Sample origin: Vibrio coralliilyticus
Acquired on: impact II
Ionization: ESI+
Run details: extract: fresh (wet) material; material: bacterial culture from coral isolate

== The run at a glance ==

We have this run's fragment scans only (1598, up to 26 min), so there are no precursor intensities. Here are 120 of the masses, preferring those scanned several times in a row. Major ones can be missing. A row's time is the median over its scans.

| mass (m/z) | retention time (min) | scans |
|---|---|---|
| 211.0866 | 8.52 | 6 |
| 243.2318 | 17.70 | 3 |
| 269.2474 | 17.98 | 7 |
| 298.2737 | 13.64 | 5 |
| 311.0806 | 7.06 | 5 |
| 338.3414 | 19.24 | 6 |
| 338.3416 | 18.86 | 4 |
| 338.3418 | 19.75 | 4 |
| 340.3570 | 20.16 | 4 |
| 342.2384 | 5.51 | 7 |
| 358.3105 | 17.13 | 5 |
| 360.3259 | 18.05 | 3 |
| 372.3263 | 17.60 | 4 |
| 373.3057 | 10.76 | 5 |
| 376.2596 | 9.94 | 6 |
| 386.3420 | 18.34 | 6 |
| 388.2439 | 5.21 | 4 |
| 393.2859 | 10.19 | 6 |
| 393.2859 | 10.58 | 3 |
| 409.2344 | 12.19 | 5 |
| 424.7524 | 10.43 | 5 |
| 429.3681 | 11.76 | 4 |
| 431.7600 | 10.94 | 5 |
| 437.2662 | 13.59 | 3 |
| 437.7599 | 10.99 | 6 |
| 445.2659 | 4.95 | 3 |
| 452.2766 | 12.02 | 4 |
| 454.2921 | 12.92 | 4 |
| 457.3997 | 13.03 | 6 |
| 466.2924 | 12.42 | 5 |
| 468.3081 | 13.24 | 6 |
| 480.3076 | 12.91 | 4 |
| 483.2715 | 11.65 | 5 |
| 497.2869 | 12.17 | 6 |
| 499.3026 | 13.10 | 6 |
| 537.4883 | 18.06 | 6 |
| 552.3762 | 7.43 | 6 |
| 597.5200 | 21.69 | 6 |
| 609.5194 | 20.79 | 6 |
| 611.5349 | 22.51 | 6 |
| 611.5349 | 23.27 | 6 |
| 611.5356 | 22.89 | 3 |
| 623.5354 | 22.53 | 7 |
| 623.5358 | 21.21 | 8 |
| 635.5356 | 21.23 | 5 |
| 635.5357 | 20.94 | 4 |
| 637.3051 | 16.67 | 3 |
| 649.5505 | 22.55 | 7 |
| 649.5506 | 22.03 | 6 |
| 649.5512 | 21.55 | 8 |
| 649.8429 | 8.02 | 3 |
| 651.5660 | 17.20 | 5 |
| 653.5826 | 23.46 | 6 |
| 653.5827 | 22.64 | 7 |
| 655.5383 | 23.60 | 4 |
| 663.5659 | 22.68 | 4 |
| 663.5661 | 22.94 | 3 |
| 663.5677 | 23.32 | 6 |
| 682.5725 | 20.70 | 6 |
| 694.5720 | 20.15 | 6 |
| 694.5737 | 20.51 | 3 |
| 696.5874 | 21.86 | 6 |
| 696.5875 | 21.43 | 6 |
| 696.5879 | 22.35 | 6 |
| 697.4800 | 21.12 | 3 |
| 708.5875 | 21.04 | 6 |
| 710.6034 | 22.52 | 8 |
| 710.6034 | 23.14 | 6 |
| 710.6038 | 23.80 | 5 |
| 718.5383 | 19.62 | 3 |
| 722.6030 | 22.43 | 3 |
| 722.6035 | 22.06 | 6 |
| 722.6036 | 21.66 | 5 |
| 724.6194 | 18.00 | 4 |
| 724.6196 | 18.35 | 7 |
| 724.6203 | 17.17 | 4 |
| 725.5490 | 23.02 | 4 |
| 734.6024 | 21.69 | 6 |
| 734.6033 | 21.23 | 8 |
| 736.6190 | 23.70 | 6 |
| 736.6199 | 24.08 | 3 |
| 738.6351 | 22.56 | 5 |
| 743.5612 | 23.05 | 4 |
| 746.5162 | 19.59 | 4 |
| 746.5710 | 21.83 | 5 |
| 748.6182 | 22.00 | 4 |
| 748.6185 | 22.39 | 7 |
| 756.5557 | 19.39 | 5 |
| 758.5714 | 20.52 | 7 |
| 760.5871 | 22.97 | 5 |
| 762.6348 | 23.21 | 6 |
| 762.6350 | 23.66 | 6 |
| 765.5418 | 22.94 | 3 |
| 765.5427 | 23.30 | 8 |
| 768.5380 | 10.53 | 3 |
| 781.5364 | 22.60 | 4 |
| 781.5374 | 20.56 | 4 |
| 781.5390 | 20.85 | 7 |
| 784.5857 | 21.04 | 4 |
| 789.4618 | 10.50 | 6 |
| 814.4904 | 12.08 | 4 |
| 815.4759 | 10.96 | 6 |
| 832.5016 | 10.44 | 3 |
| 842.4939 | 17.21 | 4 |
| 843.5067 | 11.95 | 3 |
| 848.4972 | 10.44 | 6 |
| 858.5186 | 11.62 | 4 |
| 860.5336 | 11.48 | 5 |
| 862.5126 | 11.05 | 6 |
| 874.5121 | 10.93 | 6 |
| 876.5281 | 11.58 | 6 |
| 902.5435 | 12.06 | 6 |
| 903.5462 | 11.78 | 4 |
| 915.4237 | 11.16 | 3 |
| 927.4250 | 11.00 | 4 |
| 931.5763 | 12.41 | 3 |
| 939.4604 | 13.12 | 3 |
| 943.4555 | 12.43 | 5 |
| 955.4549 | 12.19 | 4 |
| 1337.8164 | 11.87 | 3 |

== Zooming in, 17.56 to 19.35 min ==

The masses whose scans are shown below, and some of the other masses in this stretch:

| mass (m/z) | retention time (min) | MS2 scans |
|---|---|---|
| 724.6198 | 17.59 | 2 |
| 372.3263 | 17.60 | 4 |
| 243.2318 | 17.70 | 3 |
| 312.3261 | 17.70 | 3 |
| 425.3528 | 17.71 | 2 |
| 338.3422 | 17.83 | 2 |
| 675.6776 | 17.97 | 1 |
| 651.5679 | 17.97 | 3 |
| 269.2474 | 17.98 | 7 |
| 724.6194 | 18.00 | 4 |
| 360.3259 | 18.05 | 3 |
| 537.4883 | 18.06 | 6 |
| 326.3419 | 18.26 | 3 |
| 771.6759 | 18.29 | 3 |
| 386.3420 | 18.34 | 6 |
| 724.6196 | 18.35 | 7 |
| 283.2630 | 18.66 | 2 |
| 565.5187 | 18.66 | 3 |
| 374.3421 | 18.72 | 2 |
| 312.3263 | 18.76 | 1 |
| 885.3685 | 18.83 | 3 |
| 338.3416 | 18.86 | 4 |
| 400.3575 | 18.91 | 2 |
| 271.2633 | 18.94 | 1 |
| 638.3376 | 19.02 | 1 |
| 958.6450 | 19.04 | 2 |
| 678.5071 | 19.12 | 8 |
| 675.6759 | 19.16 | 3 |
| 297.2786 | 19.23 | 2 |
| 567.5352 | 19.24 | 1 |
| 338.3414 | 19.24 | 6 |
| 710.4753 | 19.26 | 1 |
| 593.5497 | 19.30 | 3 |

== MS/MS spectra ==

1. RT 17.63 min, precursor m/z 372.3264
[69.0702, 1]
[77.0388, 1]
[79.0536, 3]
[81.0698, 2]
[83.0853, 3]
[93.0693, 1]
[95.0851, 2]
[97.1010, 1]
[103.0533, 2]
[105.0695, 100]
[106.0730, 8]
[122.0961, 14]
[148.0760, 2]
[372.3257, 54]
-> Ion C25H42NO+, likely [M+H]+ of C25H41NO; structure open. (p = 0.97). Class: Benzene and substituted derivatives.
Peak assignments:
372.3257 = C25H42NO+ precursor
122.0961 = C8H12N+
105.0695 = C8H9+

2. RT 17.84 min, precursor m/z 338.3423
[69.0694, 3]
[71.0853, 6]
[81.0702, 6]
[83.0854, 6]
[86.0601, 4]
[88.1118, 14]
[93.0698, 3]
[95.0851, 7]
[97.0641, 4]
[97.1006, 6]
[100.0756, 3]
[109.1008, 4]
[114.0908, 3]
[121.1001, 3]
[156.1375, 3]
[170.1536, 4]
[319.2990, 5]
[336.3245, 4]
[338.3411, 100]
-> Ion C22H44NO+, likely [M+H]+ of C22H43NO; structure open. (p = 0.94). Class: Fatty Acyls.
Peak assignments:
338.3411 = C22H44NO+ precursor
170.1536 = C10H20NO+
156.1375 = C9H18NO+
121.1001 = C9H13+
114.0908 = C6H12NO+
109.1008 = C8H13+
100.0756 = C5H10NO+
97.1006 = C7H13+
97.0641 = C6H9O+
95.0851 = C7H11+
93.0698 = C7H9+
88.1118 = C5H14N+
86.0601 = C4H8NO+
83.0854 = C6H11+
81.0702 = C6H9+
71.0853 = C5H11+
69.0694 = C5H9+
Chance of each structure for C22H43NO [M+H]+:
CCCCC=CCCCCCCCCCCC(=O)NCCCCC (in silico) 17%
not listed 83%

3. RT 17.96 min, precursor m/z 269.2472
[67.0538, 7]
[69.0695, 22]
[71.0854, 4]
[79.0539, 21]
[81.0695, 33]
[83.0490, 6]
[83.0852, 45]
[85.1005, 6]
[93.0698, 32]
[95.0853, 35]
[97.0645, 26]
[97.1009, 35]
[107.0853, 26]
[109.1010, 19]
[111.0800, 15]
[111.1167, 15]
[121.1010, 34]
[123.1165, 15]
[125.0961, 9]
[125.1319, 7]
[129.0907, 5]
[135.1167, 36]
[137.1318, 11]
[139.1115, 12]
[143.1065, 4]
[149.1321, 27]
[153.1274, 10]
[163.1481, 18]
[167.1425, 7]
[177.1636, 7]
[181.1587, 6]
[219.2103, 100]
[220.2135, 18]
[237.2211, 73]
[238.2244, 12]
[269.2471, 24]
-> Composition C17H33O2+; not identified further. (p = 1.00). Class: Fatty Acyls. Possibly formed in the source.
Peak assignments:
269.2471 = C17H33O2+ precursor
237.2211 = C16H29O+ loss of CH4O
219.2103 = C16H27+
181.1587 = C12H21O+ loss of C5H12O
167.1425 = C11H19O+
153.1274 = C10H17O+
143.1065 = C8H15O2+
139.1115 = C9H15O+
137.1318 = C10H17+
135.1167 = C10H15+
129.0907 = C7H13O2+
125.1319 = C9H17+
125.0961 = C8H13O+
123.1165 = C9H15+
121.1010 = C9H13+
111.1167 = C8H15+
111.0800 = C7H11O+
109.1010 = C8H13+
107.0853 = C8H11+
97.1009 = C7H13+
97.0645 = C6H9O+
95.0853 = C7H11+
93.0698 = C7H9+
85.1005 = C6H13+
83.0852 = C6H11+
83.0490 = C5H7O+
81.0695 = C6H9+
79.0539 = C6H7+
71.0854 = C5H11+
69.0695 = C5H9+
67.0538 = C5H7+

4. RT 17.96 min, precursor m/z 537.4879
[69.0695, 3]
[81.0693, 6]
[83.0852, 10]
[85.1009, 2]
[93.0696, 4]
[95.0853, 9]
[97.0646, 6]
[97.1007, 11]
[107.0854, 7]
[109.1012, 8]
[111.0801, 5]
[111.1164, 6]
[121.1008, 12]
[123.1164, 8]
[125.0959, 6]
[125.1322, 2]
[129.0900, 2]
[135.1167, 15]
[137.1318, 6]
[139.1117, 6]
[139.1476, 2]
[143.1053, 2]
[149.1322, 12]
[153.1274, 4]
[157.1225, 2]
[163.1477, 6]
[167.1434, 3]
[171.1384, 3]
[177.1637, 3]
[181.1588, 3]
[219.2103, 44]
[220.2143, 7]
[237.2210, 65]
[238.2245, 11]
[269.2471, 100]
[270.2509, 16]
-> Composition C34H65O4+; not identified further. (p = 0.99). Class: Fatty Acyls.
Peak assignments:
269.2471 = C17H33O2+
237.2210 = C16H29O+
219.2103 = C16H27+
163.1477 = C12H19+
149.1322 = C11H17+
139.1117 = C9H15O+
137.1318 = C10H17+
135.1167 = C10H15+
125.0959 = C8H13O+
123.1164 = C9H15+
121.1008 = C9H13+
111.1164 = C8H15+
111.0801 = C7H11O+
109.1012 = C8H13+
107.0854 = C8H11+
97.1007 = C7H13+
97.0646 = C6H9O+
95.0853 = C7H11+
93.0696 = C7H9+
83.0852 = C6H11+
81.0693 = C6H9+

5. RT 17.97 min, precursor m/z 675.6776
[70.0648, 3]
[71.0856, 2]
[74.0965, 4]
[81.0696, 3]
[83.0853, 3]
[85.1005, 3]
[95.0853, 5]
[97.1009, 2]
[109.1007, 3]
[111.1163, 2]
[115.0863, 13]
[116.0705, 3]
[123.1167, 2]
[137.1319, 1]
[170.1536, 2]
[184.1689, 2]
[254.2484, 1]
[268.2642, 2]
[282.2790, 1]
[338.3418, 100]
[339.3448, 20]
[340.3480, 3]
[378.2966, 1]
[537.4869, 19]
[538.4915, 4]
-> Possibly a dimer of the ion at 338.3418. By mass alone: 115.0863 C5H11N2O+, 95.0853 C7H11+.

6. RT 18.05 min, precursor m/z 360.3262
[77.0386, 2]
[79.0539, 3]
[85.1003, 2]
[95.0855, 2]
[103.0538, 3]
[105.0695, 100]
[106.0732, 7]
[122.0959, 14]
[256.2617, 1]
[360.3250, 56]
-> C16 0 N-Acyl 2-phenylethylamine, C24H41NO, [M+H]+, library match (level 2). SMILES CCCCCCCCCCCCCCCC(=O)NCCc1ccccc1 Chain, branch and double-bond positions are not determined. Compound class: Fatty Acyls.
Peak assignments:
360.3250 = C24H42NO+ precursor
256.2617 = C16H34NO+
122.0959 = C8H12N+
105.0695 = C8H9+
103.0538 = C8H7+
95.0855 = C7H11+

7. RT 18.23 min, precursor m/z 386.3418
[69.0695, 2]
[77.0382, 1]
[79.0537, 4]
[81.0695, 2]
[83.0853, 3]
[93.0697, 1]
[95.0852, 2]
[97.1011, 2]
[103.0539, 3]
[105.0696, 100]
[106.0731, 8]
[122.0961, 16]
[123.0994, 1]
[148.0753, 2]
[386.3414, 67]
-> Composition C26H44NO+; not identified further. (p = 1.00).
Peak assignments:
386.3414 = C26H44NO+ precursor
122.0961 = C8H12N+
105.0696 = C8H9+

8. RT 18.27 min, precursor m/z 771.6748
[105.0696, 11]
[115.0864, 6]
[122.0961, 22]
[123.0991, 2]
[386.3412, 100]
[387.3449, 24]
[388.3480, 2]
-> Composition C52H87N2O2+; not identified further. (p = 0.97).
Peak assignments:
386.3412 = C26H44NO+
122.0961 = C8H12N+
115.0864 = C5H11N2O+
105.0696 = C8H9+

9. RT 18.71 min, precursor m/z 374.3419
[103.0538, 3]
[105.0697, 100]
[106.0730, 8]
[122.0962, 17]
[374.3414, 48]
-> Ion C25H44NO+, likely [M+H]+ of C25H43NO; structure open. (p = 1.00). Class: Fatty Acyls.
Peak assignments:
374.3414 = C25H44NO+ precursor
122.0962 = C8H12N+
105.0697 = C8H9+

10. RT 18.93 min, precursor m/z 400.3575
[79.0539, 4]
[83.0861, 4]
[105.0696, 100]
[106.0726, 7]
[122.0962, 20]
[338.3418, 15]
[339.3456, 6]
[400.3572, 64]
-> Ion C27H46NO+, likely [M+H]+ of C27H45NO; structure open. (p = 0.95).
Peak assignments:
400.3572 = C27H46NO+ precursor
122.0962 = C8H12N+
105.0696 = C8H9+
83.0861 = C6H11+
79.0539 = C6H7+

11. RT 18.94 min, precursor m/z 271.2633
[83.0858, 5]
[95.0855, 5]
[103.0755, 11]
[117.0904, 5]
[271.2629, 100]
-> [M+H]+ of C17H34O2; probably Methyl hexadecanoate, CCCCCCCCCCCCCCCC(=O)OC or a near isomer. (p = 0.80).
Peak assignments:
271.2629 = C17H35O2+ precursor
117.0904 = C6H13O2+
103.0755 = C5H11O2+
95.0855 = C7H11+
83.0858 = C6H11+
Chance of each structure for C17H34O2 [M+H]+:
Methyl hexadecanoate, CCCCCCCCCCCCCCCC(=O)OC 44%
Ethyl pentadecanoate, CCCCCCCCCCCCCCC(=O)OCC 15%
not listed 41%

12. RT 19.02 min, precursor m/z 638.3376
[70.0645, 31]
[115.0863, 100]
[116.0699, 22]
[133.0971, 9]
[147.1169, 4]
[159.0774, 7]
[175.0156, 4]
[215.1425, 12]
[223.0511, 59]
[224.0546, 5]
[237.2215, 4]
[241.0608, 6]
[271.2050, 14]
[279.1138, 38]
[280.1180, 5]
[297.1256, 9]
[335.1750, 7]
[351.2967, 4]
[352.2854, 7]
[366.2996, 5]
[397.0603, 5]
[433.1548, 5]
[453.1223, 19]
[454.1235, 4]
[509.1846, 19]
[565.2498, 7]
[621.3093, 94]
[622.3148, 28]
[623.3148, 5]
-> Ion formula probably C33H54NO7P2+. (p = 0.67).
Peak assignments:
621.3093 = C33H51O7P2+ loss of NH3
509.1846 = C25H35O7P2+
453.1223 = C21H27O7P2+
397.0603 = C17H19O7P2+
366.2996 = C22H40NO3+
352.2854 = C21H38NO3+
279.1138 = C15H20O3P+
271.2050 = C19H27O+
241.0608 = C11H14O4P+
223.0511 = C11H12O3P+
215.1425 = C15H19O+

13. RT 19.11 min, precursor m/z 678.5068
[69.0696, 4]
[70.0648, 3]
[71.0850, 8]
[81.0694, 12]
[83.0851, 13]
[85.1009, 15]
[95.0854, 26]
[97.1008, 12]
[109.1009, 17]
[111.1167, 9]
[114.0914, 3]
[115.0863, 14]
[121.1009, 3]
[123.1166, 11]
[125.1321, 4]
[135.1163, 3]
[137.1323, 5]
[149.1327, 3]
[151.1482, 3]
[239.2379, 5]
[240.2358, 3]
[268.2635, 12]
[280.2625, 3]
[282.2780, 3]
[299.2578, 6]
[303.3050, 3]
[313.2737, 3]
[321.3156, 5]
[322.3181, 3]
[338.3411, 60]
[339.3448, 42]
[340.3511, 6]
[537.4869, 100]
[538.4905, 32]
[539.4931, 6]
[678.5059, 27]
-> Lipid: PE 31:0 (C36H72NO8P, [M+H]+).
Peak assignments:
678.5059 = C36H73NO8P+ precursor
537.4869 = C34H65O4+
338.3411 = C22H44NO+
321.3156 = C22H41O+
299.2578 = C18H35O3+
268.2635 = C17H34NO+
137.1323 = C10H17+
123.1166 = C9H15+
111.1167 = C8H15+
109.1009 = C8H13+
97.1008 = C7H13+
95.0854 = C7H11+
85.1009 = C6H13+
83.0851 = C6H11+
81.0694 = C6H9+
71.0850 = C5H11+

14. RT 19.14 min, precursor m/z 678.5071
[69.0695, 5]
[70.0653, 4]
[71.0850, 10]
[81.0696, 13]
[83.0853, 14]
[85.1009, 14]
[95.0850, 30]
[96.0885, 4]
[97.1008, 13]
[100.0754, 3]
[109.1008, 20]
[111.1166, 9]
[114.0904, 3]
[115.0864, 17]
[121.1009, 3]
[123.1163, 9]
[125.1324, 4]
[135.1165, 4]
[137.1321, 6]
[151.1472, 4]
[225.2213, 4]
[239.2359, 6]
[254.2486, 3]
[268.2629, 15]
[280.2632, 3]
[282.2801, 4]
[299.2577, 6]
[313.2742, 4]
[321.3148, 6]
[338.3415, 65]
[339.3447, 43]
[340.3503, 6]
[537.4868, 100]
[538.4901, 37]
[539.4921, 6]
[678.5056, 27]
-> Level 3: PE 31:0 | C36H72NO8P | [M+H]+.
Peak assignments:
678.5056 = C36H73NO8P+ precursor
537.4868 = C34H65O4+
338.3415 = C22H44NO+
321.3148 = C22H41O+
299.2577 = C18H35O3+
268.2629 = C17H34NO+
239.2359 = C16H31O+
137.1321 = C10H17+
123.1163 = C9H15+
111.1166 = C8H15+
109.1008 = C8H13+
97.1008 = C7H13+
95.0850 = C7H11+
85.1009 = C6H13+
83.0853 = C6H11+
81.0696 = C6H9+
71.0850 = C5H11+
70.0653 = C4H8N+
69.0695 = C5H9+

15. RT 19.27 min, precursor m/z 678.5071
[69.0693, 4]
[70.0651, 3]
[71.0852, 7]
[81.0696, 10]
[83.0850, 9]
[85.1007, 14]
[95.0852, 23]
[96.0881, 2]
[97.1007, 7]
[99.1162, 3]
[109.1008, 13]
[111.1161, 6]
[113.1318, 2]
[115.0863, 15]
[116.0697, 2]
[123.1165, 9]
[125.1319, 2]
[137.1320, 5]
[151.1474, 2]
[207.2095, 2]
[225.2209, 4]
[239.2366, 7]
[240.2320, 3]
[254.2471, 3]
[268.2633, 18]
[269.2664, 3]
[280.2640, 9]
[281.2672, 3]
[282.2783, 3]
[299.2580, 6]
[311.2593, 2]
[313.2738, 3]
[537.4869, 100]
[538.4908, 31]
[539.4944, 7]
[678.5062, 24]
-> Lipid: PE 31:0 (C36H72NO8P, [M+H]+). Sum composition; the individual chains are not resolved.
Peak assignments:
678.5062 = C36H73NO8P+ precursor
537.4869 = C34H65O4+
299.2580 = C18H35O3+
280.2640 = C18H34NO+
268.2633 = C17H34NO+
239.2366 = C16H31O+
225.2209 = C15H29O+
137.1320 = C10H17+
123.1165 = C9H15+
111.1161 = C8H15+
109.1008 = C8H13+
97.1007 = C7H13+
95.0852 = C7H11+
85.1007 = C6H13+
83.0850 = C6H11+
81.0696 = C6H9+
71.0852 = C5H11+

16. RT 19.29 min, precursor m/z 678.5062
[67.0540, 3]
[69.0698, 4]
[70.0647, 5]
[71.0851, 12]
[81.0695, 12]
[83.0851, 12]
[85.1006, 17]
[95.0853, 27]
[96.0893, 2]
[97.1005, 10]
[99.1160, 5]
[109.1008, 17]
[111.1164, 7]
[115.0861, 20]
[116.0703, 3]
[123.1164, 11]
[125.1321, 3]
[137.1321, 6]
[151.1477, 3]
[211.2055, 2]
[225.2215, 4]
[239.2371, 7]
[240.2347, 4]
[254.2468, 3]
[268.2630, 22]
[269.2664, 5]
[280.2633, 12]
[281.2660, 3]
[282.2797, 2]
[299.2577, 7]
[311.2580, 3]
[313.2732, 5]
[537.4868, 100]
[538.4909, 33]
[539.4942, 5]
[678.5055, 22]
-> Fragments are those of a phosphatidylethanolamine. Mass fits PE 31:0, C36H72NO8P, as [M+H]+.
Peak assignments:
678.5055 = C36H73NO8P+ precursor
537.4868 = C34H65O4+
313.2732 = C19H37O3+
299.2577 = C18H35O3+
280.2633 = C18H34NO+
268.2630 = C17H34NO+
239.2371 = C16H31O+
137.1321 = C10H17+
123.1164 = C9H15+
111.1164 = C8H15+
109.1008 = C8H13+
99.1160 = C7H15+
97.1005 = C7H13+
95.0853 = C7H11+
85.1006 = C6H13+
83.0851 = C6H11+
81.0695 = C6H9+
71.0851 = C5H11+
70.0647 = C4H8N+
69.0698 = C5H9+

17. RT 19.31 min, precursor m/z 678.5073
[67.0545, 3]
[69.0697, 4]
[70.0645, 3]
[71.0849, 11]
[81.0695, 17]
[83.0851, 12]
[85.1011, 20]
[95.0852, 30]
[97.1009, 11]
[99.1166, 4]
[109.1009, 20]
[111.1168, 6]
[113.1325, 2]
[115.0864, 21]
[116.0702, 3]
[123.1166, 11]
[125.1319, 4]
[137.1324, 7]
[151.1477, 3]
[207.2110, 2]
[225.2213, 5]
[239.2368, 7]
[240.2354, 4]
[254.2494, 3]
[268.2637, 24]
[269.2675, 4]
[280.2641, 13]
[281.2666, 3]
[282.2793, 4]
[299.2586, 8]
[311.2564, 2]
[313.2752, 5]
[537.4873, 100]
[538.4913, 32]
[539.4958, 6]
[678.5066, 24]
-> Lipid: PE 31:0 (C36H72NO8P, [M+H]+).
Peak assignments:
678.5066 = C36H73NO8P+ precursor
537.4873 = C34H65O4+
299.2586 = C18H35O3+
280.2641 = C18H34NO+
268.2637 = C17H34NO+
239.2368 = C16H31O+
225.2213 = C15H29O+
137.1324 = C10H17+
123.1166 = C9H15+
111.1168 = C8H15+
109.1009 = C8H13+
99.1166 = C7H15+
97.1009 = C7H13+
95.0852 = C7H11+
85.1011 = C6H13+
83.0851 = C6H11+
81.0695 = C6H9+
71.0849 = C5H11+
69.0697 = C5H9+

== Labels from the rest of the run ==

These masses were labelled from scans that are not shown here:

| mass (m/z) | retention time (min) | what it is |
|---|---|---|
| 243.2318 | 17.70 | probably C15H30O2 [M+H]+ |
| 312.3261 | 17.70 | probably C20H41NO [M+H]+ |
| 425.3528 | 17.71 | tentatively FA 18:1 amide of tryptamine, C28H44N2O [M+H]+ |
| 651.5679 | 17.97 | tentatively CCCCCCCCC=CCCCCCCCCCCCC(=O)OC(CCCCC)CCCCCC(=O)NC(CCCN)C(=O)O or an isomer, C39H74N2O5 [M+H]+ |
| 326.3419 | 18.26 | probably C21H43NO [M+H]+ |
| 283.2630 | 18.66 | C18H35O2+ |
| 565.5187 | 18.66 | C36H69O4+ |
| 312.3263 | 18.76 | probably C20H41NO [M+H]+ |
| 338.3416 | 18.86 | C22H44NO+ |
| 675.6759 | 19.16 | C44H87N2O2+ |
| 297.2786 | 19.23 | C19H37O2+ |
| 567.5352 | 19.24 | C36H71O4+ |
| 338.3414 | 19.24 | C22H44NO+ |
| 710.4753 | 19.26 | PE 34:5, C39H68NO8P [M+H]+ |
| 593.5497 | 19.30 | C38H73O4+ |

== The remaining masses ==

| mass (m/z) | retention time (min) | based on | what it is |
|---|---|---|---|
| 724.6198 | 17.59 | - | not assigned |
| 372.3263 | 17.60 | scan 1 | probably C25H41NO [M+H]+ |
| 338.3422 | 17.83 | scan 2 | probably C22H43NO [M+H]+ |
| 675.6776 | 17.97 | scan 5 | not assigned |
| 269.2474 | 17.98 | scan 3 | C17H33O2+ |
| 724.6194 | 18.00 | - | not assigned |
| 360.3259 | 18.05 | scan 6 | putatively C16 0 N-Acyl 2-phenylethylamine or an isomer, C24H41NO [M+H]+ |
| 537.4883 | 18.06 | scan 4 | C34H65O4+ |
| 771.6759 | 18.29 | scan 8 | C52H87N2O2+ |
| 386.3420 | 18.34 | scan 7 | C26H44NO+ |
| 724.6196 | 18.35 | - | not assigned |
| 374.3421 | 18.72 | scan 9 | probably C25H43NO [M+H]+ |
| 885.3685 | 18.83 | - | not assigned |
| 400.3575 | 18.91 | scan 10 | probably C27H45NO [M+H]+ |
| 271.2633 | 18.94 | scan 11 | likely Methyl hexadecanoate or an isomer, C17H34O2 [M+H]+ |
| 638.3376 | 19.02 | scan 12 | tentatively C33H54NO7P2+ |
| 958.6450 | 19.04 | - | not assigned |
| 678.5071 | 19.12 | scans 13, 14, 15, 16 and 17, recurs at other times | PE 31:0, C36H72NO8P [M+H]+ (perhaps background, or a peak's tail) |